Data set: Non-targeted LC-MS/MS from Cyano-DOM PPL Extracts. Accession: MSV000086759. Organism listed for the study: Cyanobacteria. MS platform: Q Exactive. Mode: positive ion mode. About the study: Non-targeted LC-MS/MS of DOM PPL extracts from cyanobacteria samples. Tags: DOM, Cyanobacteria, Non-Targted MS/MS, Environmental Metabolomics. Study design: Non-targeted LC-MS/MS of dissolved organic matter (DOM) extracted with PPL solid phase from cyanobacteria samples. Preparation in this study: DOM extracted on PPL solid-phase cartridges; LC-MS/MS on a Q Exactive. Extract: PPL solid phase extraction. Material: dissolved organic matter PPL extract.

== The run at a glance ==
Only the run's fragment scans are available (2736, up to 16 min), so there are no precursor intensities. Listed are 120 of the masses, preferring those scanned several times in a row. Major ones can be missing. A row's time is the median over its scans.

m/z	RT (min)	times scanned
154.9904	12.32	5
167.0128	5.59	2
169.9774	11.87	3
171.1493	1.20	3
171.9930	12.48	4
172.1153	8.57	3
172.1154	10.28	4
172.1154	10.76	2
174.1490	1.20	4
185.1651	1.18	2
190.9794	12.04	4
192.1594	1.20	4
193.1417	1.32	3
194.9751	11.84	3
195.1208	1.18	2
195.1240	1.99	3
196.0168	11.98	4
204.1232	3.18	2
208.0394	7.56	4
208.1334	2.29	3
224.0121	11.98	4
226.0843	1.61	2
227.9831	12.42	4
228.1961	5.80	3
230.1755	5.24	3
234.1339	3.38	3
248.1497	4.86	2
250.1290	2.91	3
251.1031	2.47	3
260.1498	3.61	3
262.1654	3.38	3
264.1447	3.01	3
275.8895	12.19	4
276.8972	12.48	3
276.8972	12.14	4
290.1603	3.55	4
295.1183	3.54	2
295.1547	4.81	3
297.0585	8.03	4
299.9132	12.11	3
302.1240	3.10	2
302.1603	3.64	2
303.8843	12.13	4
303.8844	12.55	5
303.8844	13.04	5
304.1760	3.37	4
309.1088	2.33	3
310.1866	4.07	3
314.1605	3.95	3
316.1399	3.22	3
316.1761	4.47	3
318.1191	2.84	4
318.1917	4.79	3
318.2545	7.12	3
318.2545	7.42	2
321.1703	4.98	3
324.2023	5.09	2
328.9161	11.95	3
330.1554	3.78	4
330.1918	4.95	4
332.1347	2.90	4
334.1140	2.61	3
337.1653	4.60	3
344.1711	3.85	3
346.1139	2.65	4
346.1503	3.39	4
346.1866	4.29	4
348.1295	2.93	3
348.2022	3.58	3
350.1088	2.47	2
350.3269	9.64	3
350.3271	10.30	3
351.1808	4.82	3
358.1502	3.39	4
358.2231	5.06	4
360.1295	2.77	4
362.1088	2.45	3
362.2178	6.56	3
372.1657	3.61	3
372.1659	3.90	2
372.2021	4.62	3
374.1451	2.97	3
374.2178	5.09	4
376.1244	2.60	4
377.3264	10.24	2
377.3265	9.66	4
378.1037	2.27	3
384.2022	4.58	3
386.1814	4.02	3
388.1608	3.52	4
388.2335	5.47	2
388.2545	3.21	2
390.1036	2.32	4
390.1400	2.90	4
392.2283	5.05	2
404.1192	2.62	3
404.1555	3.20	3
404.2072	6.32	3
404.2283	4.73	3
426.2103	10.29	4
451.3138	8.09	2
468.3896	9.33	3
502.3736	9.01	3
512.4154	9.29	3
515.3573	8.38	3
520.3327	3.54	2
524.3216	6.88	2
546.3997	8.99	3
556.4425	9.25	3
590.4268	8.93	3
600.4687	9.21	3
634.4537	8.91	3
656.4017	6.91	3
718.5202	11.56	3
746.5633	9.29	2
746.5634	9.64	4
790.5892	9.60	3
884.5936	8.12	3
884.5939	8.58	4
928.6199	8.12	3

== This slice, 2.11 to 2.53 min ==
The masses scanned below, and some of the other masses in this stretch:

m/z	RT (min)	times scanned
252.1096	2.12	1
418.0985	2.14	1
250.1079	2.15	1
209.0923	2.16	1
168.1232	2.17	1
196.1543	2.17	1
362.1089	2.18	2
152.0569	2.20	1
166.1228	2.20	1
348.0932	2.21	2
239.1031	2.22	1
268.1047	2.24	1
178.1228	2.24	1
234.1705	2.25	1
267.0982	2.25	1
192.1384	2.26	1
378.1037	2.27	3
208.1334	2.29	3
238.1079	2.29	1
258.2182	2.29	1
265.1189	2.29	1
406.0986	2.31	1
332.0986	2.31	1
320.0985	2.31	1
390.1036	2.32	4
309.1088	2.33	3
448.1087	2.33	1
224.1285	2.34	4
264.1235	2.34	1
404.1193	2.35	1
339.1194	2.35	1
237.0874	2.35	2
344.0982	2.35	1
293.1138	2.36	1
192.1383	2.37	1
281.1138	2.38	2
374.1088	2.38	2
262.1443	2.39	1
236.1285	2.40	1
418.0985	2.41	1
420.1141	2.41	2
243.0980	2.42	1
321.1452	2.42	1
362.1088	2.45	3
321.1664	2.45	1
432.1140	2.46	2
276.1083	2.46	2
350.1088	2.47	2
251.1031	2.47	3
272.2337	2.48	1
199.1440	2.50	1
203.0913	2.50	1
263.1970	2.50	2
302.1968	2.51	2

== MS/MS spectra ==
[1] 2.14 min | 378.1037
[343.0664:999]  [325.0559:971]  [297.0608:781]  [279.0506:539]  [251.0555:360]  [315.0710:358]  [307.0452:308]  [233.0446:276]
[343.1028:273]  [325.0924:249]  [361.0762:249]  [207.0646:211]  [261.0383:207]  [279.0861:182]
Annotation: Likely formula C14H16O11 ([M+NH4]+, ion C14H20NO11+).
Peaks:
  m/z 361.0762 C14H17O11+ (loss of NH3)
  m/z 343.0664 C14H15O10+ (loss of H2O + NH3)
  m/z 325.0559 C14H13O9+ (loss of 2 H2O + NH3)
  m/z 315.0710 C13H15O9+ (loss of CH5NO2)
  m/z 307.0452 C14H11O8+
  m/z 297.0608 C13H13O8+
  m/z 279.0506 C13H11O7+
  m/z 261.0383 C13H9O6+
  m/z 251.0555 C12H11O6+
  m/z 233.0446 C12H9O5+
  m/z 207.0646 C11H11O4+

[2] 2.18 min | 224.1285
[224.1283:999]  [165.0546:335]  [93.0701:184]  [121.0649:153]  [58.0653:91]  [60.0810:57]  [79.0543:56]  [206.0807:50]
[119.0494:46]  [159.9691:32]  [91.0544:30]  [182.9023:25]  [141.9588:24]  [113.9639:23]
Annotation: Composition C12H18NO3+; not identified further.
Peaks:
  m/z 224.1283 precursor
  m/z 165.0546 C9H9O3+ (loss of C3H9N)
  m/z 121.0649 C8H9O+
  m/z 119.0494 C8H7O+
  m/z 93.0701 C7H9+
  m/z 91.0544 C7H7+
  m/z 79.0543 C6H7+
  m/z 60.0810 C3H10N+
  m/z 58.0653 C3H8N+

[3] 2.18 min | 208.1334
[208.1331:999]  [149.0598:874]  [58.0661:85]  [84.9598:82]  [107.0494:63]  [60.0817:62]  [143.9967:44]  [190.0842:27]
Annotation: Composition C12H18NO2+; not identified further.
Peaks:
  m/z 208.1331 precursor
  m/z 149.0598 C9H9O2+ (loss of C3H9N)
  m/z 107.0494 C7H7O+
  m/z 60.0817 C3H10N+
  m/z 58.0661 C3H8N+

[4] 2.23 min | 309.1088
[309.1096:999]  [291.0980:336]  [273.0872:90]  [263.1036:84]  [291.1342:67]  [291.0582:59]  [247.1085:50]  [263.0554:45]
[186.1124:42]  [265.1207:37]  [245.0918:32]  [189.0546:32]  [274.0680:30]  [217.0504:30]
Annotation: Likely formula C14H16N2O6 ([M+H]+, ion C14H17N2O6+).
Candidates for C14H16N2O6 [M+H]+, with the chance of each:
  Indicaxanthin, O=C([O-])C1=CC(=CC=[N+]2CCCC2C(=O)O)CC(C(=O)O)N1: 0.27
  O=C(O)C1C=CCC2=C1N=C1CC(O)C(O)C(C(=O)O)C1N2 (in silico): 0.03
  O=C(O)C1C=CCC2=NC3C(O)(CC=CC3(O)C(=O)O)NC21 (in silico): 0.03
  other: 0.67
Peaks:
  m/z 309.1096 precursor
  m/z 291.0980 C14H15N2O5+ (loss of H2O)
  m/z 273.0872 C14H13N2O4+ (loss of 2 H2O)
  m/z 263.1036 C13H15N2O4+ (loss of CH2O2)
  m/z 263.0554 C13H11O6+ (loss of CH6N2)
  m/z 247.1085 C13H15N2O3+ (loss of CH2O3)
  m/z 245.0918 C13H13N2O3+ (loss of CH2O2 + H2O)
  m/z 217.0504 C12H9O4+ (loss of C2H8N2O2)
  m/z 189.0546 C11H9O3+

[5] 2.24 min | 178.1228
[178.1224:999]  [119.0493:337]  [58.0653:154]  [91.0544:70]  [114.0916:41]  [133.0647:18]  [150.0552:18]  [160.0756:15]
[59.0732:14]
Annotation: Composition C11H16NO+; not identified further.
Candidates for C11H16NO [M]+, with the chance of each:
  (3-formylphenyl)methyl-trimethylazanium, C[N+](C)(C)Cc1cccc(C=O)c1: 0.15
  (2-formylphenyl)methyl-trimethylazanium, C[N+](C)(C)Cc1ccccc1C=O: 0.15
  trimethyl(phenacyl)azanium, C[N+](C)(C)CC(=O)c1ccccc1: 0.15
  (4-formylphenyl)methyl-trimethylazanium, C[N+](C)(C)Cc1ccc(C=O)cc1: 0.04
  other: 0.51
Peaks:
  m/z 178.1224 precursor
  m/z 133.0647 C9H9O+ (loss of C2H7N)
  m/z 119.0493 C8H7O+ (loss of C3H9N)
  m/z 114.0916 C6H12NO+ (loss of C5H4)
  m/z 91.0544 C7H7+ (loss of C4H9NO)
  m/z 58.0653 C3H8N+

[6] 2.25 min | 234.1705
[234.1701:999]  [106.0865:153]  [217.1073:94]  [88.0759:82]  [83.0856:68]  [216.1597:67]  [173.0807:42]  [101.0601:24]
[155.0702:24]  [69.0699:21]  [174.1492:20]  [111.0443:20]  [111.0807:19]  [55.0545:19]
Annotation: Likely formula C11H23NO4 ([M+H]+, ion C11H24NO4+).
Peaks:
  m/z 234.1701 precursor
  m/z 216.1597 C11H22NO3+ (loss of H2O)
  m/z 174.1492 C9H20NO2+ (loss of C2H4O2)
  m/z 111.0807 C7H11O+
  m/z 111.0443 C6H7O2+
  m/z 106.0865 C4H12NO2+
  m/z 101.0601 C5H9O2+
  m/z 88.0759 C4H10NO+
  m/z 83.0856 C6H11+
  m/z 69.0699 C5H9+
  m/z 55.0545 C4H7+

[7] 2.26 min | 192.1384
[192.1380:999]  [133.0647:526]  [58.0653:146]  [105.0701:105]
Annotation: Composition C12H18NO+; not identified further.
Peaks:
  m/z 192.1380 precursor
  m/z 133.0647 C9H9O+ (loss of C3H9N)
  m/z 105.0701 C8H9+ (loss of C4H9NO)
  m/z 58.0653 C3H8N+

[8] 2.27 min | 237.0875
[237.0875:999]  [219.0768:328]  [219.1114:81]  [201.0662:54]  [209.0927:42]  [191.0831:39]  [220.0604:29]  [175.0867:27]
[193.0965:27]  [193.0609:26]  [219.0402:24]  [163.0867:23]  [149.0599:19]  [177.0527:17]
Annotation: Composition C11H13N2O4+; not identified further.
Peaks:
  m/z 237.0875 precursor
  m/z 220.0604 C11H10NO4+ (loss of NH3)
  m/z 219.0768 C11H11N2O3+ (loss of H2O)
  m/z 209.0927 C10H13N2O3+ (loss of CO)
  m/z 201.0662 C11H9N2O2+ (loss of 2 H2O)
  m/z 193.0965 C10H13N2O2+ (loss of CO2)
  m/z 193.0609 C9H9N2O3+ (loss of C2H4O)
  m/z 175.0867 C10H11N2O+ (loss of CH2O3)
  m/z 163.0867 C9H11N2O+ (loss of C2H2O3)
  m/z 149.0599 C9H9O2+ (loss of C2H4N2O2)

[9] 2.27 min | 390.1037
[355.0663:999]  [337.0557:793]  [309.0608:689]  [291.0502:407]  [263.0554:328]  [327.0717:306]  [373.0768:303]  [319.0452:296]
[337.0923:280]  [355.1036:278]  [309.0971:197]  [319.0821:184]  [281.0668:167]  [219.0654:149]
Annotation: Likely formula C15H16O11 ([M+NH4]+, ion C15H20NO11+).
Peaks:
  m/z 373.0768 C15H17O11+ (loss of NH3)
  m/z 355.0663 C15H15O10+ (loss of H2O + NH3)
  m/z 337.0557 C15H13O9+ (loss of 2 H2O + NH3)
  m/z 327.0717 C14H15O9+ (loss of CH5NO2)
  m/z 319.0452 C15H11O8+
  m/z 309.0608 C14H13O8+
  m/z 291.0502 C14H11O7+
  m/z 281.0668 C13H13O7+
  m/z 263.0554 C13H11O6+
  m/z 219.0654 C12H11O4+

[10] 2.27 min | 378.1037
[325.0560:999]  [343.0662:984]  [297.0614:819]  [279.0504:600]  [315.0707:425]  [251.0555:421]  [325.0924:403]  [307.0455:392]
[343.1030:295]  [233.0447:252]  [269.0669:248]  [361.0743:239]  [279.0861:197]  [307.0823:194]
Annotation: Likely formula C14H16O11 ([M+NH4]+, ion C14H20NO11+).
Peaks:
  m/z 343.0662 C14H15O10+ (loss of H2O + NH3)
  m/z 325.0560 C14H13O9+ (loss of 2 H2O + NH3)
  m/z 315.0707 C13H15O9+ (loss of CH5NO2)
  m/z 307.0455 C14H11O8+
  m/z 297.0614 C13H13O8+
  m/z 279.0504 C13H11O7+
  m/z 269.0669 C12H13O7+
  m/z 251.0555 C12H11O6+
  m/z 233.0447 C12H9O5+

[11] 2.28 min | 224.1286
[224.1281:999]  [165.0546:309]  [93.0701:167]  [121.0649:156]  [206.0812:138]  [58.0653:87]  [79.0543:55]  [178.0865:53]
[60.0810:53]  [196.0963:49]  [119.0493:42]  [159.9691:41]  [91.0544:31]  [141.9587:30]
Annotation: Composition C12H18NO3+; not identified further.
Peaks:
  m/z 224.1281 precursor
  m/z 196.0963 C10H14NO3+ (loss of C2H4)
  m/z 178.0865 C10H12NO2+ (loss of C2H6O)
  m/z 165.0546 C9H9O3+ (loss of C3H9N)
  m/z 121.0649 C8H9O+
  m/z 119.0493 C8H7O+
  m/z 93.0701 C7H9+
  m/z 91.0544 C7H7+
  m/z 79.0543 C6H7+
  m/z 60.0810 C3H10N+
  m/z 58.0653 C3H8N+

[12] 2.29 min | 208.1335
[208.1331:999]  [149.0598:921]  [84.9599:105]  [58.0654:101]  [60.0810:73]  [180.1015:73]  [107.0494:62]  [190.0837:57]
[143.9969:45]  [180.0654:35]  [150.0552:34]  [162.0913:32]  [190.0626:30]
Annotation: Composition C12H18NO2+; not identified further.
Peaks:
  m/z 208.1331 precursor
  m/z 180.1015 C10H14NO2+ (loss of C2H4)
  m/z 149.0598 C9H9O2+ (loss of C3H9N)
  m/z 107.0494 C7H7O+
  m/z 60.0810 C3H10N+
  m/z 58.0654 C3H8N+

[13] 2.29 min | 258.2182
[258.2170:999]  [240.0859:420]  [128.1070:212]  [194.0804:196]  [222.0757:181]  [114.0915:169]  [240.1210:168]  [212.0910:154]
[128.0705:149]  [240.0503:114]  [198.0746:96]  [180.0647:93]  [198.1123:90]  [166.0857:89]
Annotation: Not annotated.

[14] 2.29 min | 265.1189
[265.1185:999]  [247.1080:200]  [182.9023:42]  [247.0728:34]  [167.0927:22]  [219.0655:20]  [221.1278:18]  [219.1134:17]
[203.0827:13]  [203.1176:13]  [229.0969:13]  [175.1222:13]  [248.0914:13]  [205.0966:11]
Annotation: Composition C13H17N2O4+; not identified further.
Peaks:
  m/z 265.1185 precursor
  m/z 248.0914 C13H14NO4+ (loss of NH3)
  m/z 247.1080 C13H15N2O3+ (loss of H2O)
  m/z 229.0969 C13H13N2O2+ (loss of 2 H2O)
  m/z 221.1278 C12H17N2O2+ (loss of CO2)
  m/z 219.1134 C12H15N2O2+ (loss of CH2O2)
  m/z 219.0655 C12H11O4+ (loss of CH6N2)
  m/z 205.0966 C11H13N2O2+ (loss of C2H4O2)
  m/z 203.1176 C12H15N2O+ (loss of CH2O3)
  m/z 203.0827 C11H11N2O2+ (loss of C2H6O2)
  m/z 175.1222 C11H15N2+ (loss of C2H2O4)

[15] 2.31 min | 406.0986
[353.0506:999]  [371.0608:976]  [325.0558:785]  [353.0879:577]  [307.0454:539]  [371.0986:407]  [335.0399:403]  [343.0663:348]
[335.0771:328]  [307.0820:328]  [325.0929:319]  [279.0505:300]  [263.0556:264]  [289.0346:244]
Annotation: Likely formula C15H16O12 ([M+NH4]+, ion C15H20NO12+).
Peaks:
  m/z 371.0608 C15H15O11+ (loss of H2O + NH3)
  m/z 353.0506 C15H13O10+ (loss of 2 H2O + NH3)
  m/z 343.0663 C14H15O10+ (loss of CH5NO2)
  m/z 335.0399 C15H11O9+
  m/z 325.0558 C14H13O9+
  m/z 307.0454 C14H11O8+
  m/z 289.0346 C14H9O7+
  m/z 279.0505 C13H11O7+
  m/z 263.0556 C13H11O6+

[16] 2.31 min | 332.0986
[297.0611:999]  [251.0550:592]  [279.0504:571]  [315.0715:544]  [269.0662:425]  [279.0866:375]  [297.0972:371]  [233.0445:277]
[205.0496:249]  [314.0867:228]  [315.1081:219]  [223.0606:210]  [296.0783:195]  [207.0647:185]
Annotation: Composition C13H18NO9+; not identified further.
Peaks:
  m/z 315.0715 C13H15O9+ (loss of NH3)
  m/z 314.0867 C13H16NO8+ (loss of H2O)
  m/z 297.0611 C13H13O8+ (loss of H2O + NH3)
  m/z 296.0783 C13H14NO7+ (loss of 2 H2O)
  m/z 279.0504 C13H11O7+ (loss of 2 H2O + NH3)
  m/z 269.0662 C12H13O7+ (loss of CH5NO2)
  m/z 251.0550 C12H11O6+
  m/z 233.0445 C12H9O5+
  m/z 223.0606 C11H11O5+
  m/z 207.0647 C11H11O4+
  m/z 205.0496 C11H9O4+

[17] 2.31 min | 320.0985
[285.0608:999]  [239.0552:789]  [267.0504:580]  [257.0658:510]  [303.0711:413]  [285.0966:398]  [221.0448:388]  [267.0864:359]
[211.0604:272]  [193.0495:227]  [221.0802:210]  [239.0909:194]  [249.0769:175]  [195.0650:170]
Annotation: Likely formula C12H14O9 ([M+NH4]+, ion C12H18NO9+).
Peaks:
  m/z 303.0711 C12H15O9+ (loss of NH3)
  m/z 285.0608 C12H13O8+ (loss of H2O + NH3)
  m/z 267.0504 C12H11O7+ (loss of 2 H2O + NH3)
  m/z 257.0658 C11H13O7+ (loss of CH5NO2)
  m/z 239.0552 C11H11O6+
  m/z 221.0448 C11H9O5+
  m/z 211.0604 C10H11O5+
  m/z 195.0650 C10H11O4+
  m/z 193.0495 C10H9O4+

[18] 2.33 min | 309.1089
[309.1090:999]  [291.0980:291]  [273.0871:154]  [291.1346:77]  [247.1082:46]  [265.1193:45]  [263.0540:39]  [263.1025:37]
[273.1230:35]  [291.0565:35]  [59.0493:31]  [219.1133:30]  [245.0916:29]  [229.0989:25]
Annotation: Likely formula C14H16N2O6 ([M+H]+, ion C14H17N2O6+).
Peaks:
  m/z 309.1090 precursor
  m/z 291.0980 C14H15N2O5+ (loss of H2O)
  m/z 273.0871 C14H13N2O4+ (loss of 2 H2O)
  m/z 265.1193 C13H17N2O4+ (loss of CO2)
  m/z 263.1025 C13H15N2O4+ (loss of CH2O2)
  m/z 263.0540 C13H11O6+ (loss of CH6N2)
  m/z 247.1082 C13H15N2O3+ (loss of CH2O3)
  m/z 245.0916 C13H13N2O3+ (loss of CH2O2 + H2O)
  m/z 219.1133 C12H15N2O2+ (loss of C2H2O4)
  m/z 59.0493 C3H7O+

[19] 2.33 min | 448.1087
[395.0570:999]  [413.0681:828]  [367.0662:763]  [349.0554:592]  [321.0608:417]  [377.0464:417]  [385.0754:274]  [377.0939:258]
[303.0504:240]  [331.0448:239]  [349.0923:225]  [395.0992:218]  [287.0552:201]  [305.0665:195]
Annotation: Likely metal adduct ion.

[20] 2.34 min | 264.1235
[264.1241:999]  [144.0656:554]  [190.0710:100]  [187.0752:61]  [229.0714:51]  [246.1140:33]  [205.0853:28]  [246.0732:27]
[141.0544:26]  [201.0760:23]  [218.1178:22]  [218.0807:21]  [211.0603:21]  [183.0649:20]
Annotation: Likely formula C14H17NO4 ([M+H]+, ion C14H18NO4+).
Peaks:
  m/z 264.1241 precursor
  m/z 246.1140 C14H16NO3+ (loss of H2O)
  m/z 218.1178 C13H16NO2+ (loss of CH2O2)
  m/z 205.0853 C12H13O3+ (loss of C2H5NO)
  m/z 187.0752 C12H11O2+ (loss of C2H7NO2)
  m/z 144.0656 C6H10NO3+
  m/z 141.0544 C7H9O3+

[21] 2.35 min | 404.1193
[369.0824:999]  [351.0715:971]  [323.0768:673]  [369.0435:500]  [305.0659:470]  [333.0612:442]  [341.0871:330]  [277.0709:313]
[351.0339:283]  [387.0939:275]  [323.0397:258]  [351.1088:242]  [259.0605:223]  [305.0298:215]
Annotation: Likely metal adduct ion.

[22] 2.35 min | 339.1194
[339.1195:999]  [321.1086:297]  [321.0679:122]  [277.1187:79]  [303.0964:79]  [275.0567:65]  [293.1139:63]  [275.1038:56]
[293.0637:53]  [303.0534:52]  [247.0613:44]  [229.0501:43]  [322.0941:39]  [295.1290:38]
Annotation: Tentative composition C15H19N2O7+.
Peaks:
  m/z 339.1195 precursor
  m/z 322.0941 C15H16NO7+ (loss of NH3)
  m/z 321.1086 C15H17N2O6+ (loss of H2O)
  m/z 303.0964 C15H15N2O5+ (loss of 2 H2O)
  m/z 295.1290 C14H19N2O5+ (loss of CO2)
  m/z 293.1139 C14H17N2O5+ (loss of CH2O2)
  m/z 277.1187 C14H17N2O4+ (loss of CH2O3)
  m/z 275.1038 C14H15N2O4+ (loss of CH2O2 + H2O)
  m/z 275.0567 C14H11O6+
  m/z 247.0613 C13H11O5+ (loss of C2H8N2O2)
  m/z 229.0501 C13H9O4+

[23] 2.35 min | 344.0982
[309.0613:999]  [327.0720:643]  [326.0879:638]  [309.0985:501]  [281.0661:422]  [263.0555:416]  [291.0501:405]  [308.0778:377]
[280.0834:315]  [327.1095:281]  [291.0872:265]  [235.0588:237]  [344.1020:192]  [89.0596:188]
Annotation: Tentative composition C14H18NO9+.
Peaks:
  m/z 344.1020 precursor
  m/z 327.0720 C14H15O9+ (loss of NH3)
  m/z 326.0879 C14H16NO8+ (loss of H2O)
  m/z 309.0613 C14H13O8+ (loss of H2O + NH3)
  m/z 308.0778 C14H14NO7+ (loss of 2 H2O)
  m/z 291.0501 C14H11O7+ (loss of 2 H2O + NH3)
  m/z 281.0661 C13H13O7+ (loss of CH5NO2)
  m/z 280.0834 C13H14NO6+ (loss of CH2O2 + H2O)
  m/z 263.0555 C13H11O6+
  m/z 235.0588 C12H11O5+
  m/z 89.0596 C4H9O2+

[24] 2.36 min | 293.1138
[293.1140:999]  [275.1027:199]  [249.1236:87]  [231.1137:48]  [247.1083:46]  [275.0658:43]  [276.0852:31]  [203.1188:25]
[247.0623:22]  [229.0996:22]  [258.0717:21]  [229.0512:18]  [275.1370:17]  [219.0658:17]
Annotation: Likely formula C14H16N2O5 ([M+H]+, ion C14H17N2O5+).
Peaks:
  m/z 293.1140 precursor
  m/z 276.0852 C14H14NO5+ (loss of NH3)
  m/z 275.1027 C14H15N2O4+ (loss of H2O)
  m/z 249.1236 C13H17N2O3+ (loss of CO2)
  m/z 247.1083 C13H15N2O3+ (loss of CH2O2)
  m/z 231.1137 C13H15N2O2+ (loss of CH2O3)
  m/z 229.0512 C13H9O4+
  m/z 219.0658 C12H11O4+ (loss of C2H6N2O)
  m/z 203.1188 C12H15N2O+ (loss of C2H2O4)

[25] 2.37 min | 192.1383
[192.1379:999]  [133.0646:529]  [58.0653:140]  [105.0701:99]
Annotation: Composition C12H18NO+; not identified further.
Peaks:
  m/z 192.1379 precursor
  m/z 133.0646 C9H9O+ (loss of C3H9N)
  m/z 105.0701 C8H9+ (loss of C4H9NO)
  m/z 58.0653 C3H8N+

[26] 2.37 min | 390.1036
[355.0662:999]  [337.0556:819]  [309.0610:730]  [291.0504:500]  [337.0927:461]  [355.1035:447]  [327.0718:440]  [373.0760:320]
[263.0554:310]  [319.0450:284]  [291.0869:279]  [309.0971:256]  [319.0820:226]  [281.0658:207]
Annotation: Likely formula C15H16O11 ([M+NH4]+, ion C15H20NO11+).
Peaks:
  m/z 373.0760 C15H17O11+ (loss of NH3)
  m/z 355.0662 C15H15O10+ (loss of H2O + NH3)
  m/z 337.0556 C15H13O9+ (loss of 2 H2O + NH3)
  m/z 327.0718 C14H15O9+ (loss of CH5NO2)
  m/z 319.0450 C15H11O8+
  m/z 309.0610 C14H13O8+
  m/z 291.0504 C14H11O7+
  m/z 281.0658 C13H13O7+
  m/z 263.0554 C13H11O6+

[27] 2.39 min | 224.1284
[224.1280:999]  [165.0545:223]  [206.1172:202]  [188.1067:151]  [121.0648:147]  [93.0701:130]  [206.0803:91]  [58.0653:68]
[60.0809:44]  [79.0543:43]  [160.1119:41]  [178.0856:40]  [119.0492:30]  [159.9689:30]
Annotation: Composition C12H18NO3+; not identified further.
Peaks:
  m/z 224.1280 precursor
  m/z 206.1172 C12H16NO2+ (loss of H2O)
  m/z 188.1067 C12H14NO+ (loss of 2 H2O)
  m/z 178.0856 C10H12NO2+ (loss of C2H6O)
  m/z 165.0545 C9H9O3+ (loss of C3H9N)
  m/z 160.1119 C11H14N+ (loss of CH2O2 + H2O)
  m/z 121.0648 C8H9O+
  m/z 119.0492 C8H7O+
  m/z 93.0701 C7H9+
  m/z 79.0543 C6H7+
  m/z 60.0809 C3H10N+
  m/z 58.0653 C3H8N+

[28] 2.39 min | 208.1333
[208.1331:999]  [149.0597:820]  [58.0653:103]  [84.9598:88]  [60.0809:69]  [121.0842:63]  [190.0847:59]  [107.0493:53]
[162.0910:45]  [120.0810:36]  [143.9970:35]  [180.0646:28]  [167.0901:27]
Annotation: Composition C12H18NO2+; not identified further.
Peaks:
  m/z 208.1331 precursor
  m/z 162.0910 C10H12NO+ (loss of C2H6O)
  m/z 149.0597 C9H9O2+ (loss of C3H9N)
  m/z 120.0810 C8H10N+ (loss of C4H8O2)
  m/z 107.0493 C7H7O+
  m/z 60.0809 C3H10N+
  m/z 58.0653 C3H8N+

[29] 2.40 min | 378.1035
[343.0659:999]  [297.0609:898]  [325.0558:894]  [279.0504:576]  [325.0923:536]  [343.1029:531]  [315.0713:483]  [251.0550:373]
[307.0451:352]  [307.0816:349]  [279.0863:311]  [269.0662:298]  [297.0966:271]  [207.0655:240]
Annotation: Likely formula C14H16O11 ([M+NH4]+, ion C14H20NO11+).
Peaks:
  m/z 343.0659 C14H15O10+ (loss of H2O + NH3)
  m/z 325.0558 C14H13O9+ (loss of 2 H2O + NH3)
  m/z 315.0713 C13H15O9+ (loss of CH5NO2)
  m/z 307.0451 C14H11O8+
  m/z 297.0609 C13H13O8+
  m/z 279.0504 C13H11O7+
  m/z 269.0662 C12H13O7+
  m/z 251.0550 C12H11O6+
  m/z 207.0655 C11H11O4+

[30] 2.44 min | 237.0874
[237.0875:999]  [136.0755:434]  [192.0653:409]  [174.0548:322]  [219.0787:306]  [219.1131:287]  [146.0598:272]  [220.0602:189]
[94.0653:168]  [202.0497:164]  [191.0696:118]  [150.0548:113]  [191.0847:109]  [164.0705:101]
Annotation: [M+H]+ of C11H12N2O4, probably Formylkynurenine, NC(CC(=O)c1ccccc1NC=O)C(=O)O. Class: Organooxygen compounds.
Candidates for C11H12N2O4 [M+H]+, with the chance of each:
  Formylkynurenine, NC(CC(=O)c1ccccc1NC=O)C(=O)O: 0.86
  other: 0.14
Peaks:
  m/z 237.0875 precursor
  m/z 220.0602 C11H10NO4+ (loss of NH3)
  m/z 202.0497 C11H8NO3+ (loss of H2O + NH3)
  m/z 192.0653 C10H10NO3+ (loss of CH3NO)
  m/z 174.0548 C10H8NO2+ (loss of CH5NO2)
  m/z 164.0705 C9H10NO2+ from *CC(=O)c1ccccc1NC=O
  m/z 150.0548 C8H8NO2+ from *C(=O)c1ccccc1NC=O
  m/z 146.0598 C9H8NO+ (loss of C2H5NO3)
  m/z 136.0755 C8H10NO+
  m/z 94.0653 C6H8N+

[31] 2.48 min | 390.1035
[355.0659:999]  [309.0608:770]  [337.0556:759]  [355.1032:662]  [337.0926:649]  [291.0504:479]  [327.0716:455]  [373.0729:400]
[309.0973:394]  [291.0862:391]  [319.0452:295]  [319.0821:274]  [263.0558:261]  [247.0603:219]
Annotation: Likely formula C15H16O11 ([M+NH4]+, ion C15H20NO11+).
Peaks:
  m/z 355.0659 C15H15O10+ (loss of H2O + NH3)
  m/z 337.0556 C15H13O9+ (loss of 2 H2O + NH3)
  m/z 327.0716 C14H15O9+ (loss of CH5NO2)
  m/z 319.0452 C15H11O8+
  m/z 309.0608 C14H13O8+
  m/z 291.0504 C14H11O7+
  m/z 263.0558 C13H11O6+
  m/z 247.0603 C13H11O5+

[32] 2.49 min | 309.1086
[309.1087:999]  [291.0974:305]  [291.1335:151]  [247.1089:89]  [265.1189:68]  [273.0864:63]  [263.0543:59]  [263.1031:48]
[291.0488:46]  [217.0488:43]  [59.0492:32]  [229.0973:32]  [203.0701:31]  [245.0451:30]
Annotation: Likely formula C14H16N2O6 ([M+H]+, ion C14H17N2O6+).
Peaks:
  m/z 309.1087 precursor
  m/z 291.0974 C14H15N2O5+ (loss of H2O)
  m/z 273.0864 C14H13N2O4+ (loss of 2 H2O)
  m/z 265.1189 C13H17N2O4+ (loss of CO2)
  m/z 263.1031 C13H15N2O4+ (loss of CH2O2)
  m/z 263.0543 C13H11O6+ (loss of CH6N2)
  m/z 247.1089 C13H15N2O3+ (loss of CH2O3)
  m/z 245.0451 C13H9O5+
  m/z 229.0973 C13H13N2O2+ (loss of CH4O4)
  m/z 217.0488 C12H9O4+ (loss of C2H8N2O2)
  m/z 203.0701 C12H11O3+
  m/z 59.0492 C3H7O+

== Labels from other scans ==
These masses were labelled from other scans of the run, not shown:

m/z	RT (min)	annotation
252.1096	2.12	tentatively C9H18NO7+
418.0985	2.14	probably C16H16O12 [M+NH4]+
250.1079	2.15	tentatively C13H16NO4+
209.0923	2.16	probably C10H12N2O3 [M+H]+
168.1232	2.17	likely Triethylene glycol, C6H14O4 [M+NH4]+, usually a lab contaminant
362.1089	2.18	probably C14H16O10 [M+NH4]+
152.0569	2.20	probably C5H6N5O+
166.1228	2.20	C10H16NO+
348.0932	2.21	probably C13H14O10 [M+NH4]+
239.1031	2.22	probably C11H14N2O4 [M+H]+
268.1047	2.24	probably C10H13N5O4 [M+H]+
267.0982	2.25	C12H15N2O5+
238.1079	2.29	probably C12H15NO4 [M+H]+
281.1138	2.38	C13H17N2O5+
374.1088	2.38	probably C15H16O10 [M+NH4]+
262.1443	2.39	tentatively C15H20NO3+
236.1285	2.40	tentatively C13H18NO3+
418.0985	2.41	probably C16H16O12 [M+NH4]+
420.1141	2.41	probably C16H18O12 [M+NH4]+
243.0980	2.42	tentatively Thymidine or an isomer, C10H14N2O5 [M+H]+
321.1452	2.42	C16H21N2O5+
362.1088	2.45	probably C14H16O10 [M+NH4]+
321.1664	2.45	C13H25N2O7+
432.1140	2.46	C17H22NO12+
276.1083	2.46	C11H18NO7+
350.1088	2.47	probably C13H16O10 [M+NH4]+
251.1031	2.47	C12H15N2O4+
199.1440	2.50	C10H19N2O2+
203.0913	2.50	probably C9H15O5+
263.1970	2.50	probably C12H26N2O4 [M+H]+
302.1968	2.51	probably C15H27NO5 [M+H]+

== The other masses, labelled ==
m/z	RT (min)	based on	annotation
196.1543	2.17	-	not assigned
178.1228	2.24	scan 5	C11H16NO+
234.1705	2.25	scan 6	probably C11H23NO4 [M+H]+
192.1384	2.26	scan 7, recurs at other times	C12H18NO+ (perhaps background, or a peak's tail)
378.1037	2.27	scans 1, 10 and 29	probably C14H16O11 [M+NH4]+
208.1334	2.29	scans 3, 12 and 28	C12H18NO2+
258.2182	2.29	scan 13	not assigned
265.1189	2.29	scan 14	C13H17N2O4+
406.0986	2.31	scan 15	probably C15H16O12 [M+NH4]+
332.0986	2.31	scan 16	C13H18NO9+
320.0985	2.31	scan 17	probably C12H14O9 [M+NH4]+
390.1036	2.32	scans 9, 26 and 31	probably C15H16O11 [M+NH4]+
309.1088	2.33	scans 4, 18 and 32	probably C14H16N2O6 [M+H]+
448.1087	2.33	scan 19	probably a metal adduct ion
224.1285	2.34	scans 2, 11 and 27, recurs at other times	C12H18NO3+ (perhaps background, or a peak's tail)
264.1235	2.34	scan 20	probably C14H17NO4 [M+H]+
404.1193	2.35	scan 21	probably a metal adduct ion
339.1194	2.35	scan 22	tentatively C15H19N2O7+
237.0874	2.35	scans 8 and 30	likely Formylkynurenine, C11H12N2O4 [M+H]+
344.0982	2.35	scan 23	tentatively C14H18NO9+
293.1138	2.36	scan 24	probably C14H16N2O5 [M+H]+
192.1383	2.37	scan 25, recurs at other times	C12H18NO+ (perhaps background, or a peak's tail)
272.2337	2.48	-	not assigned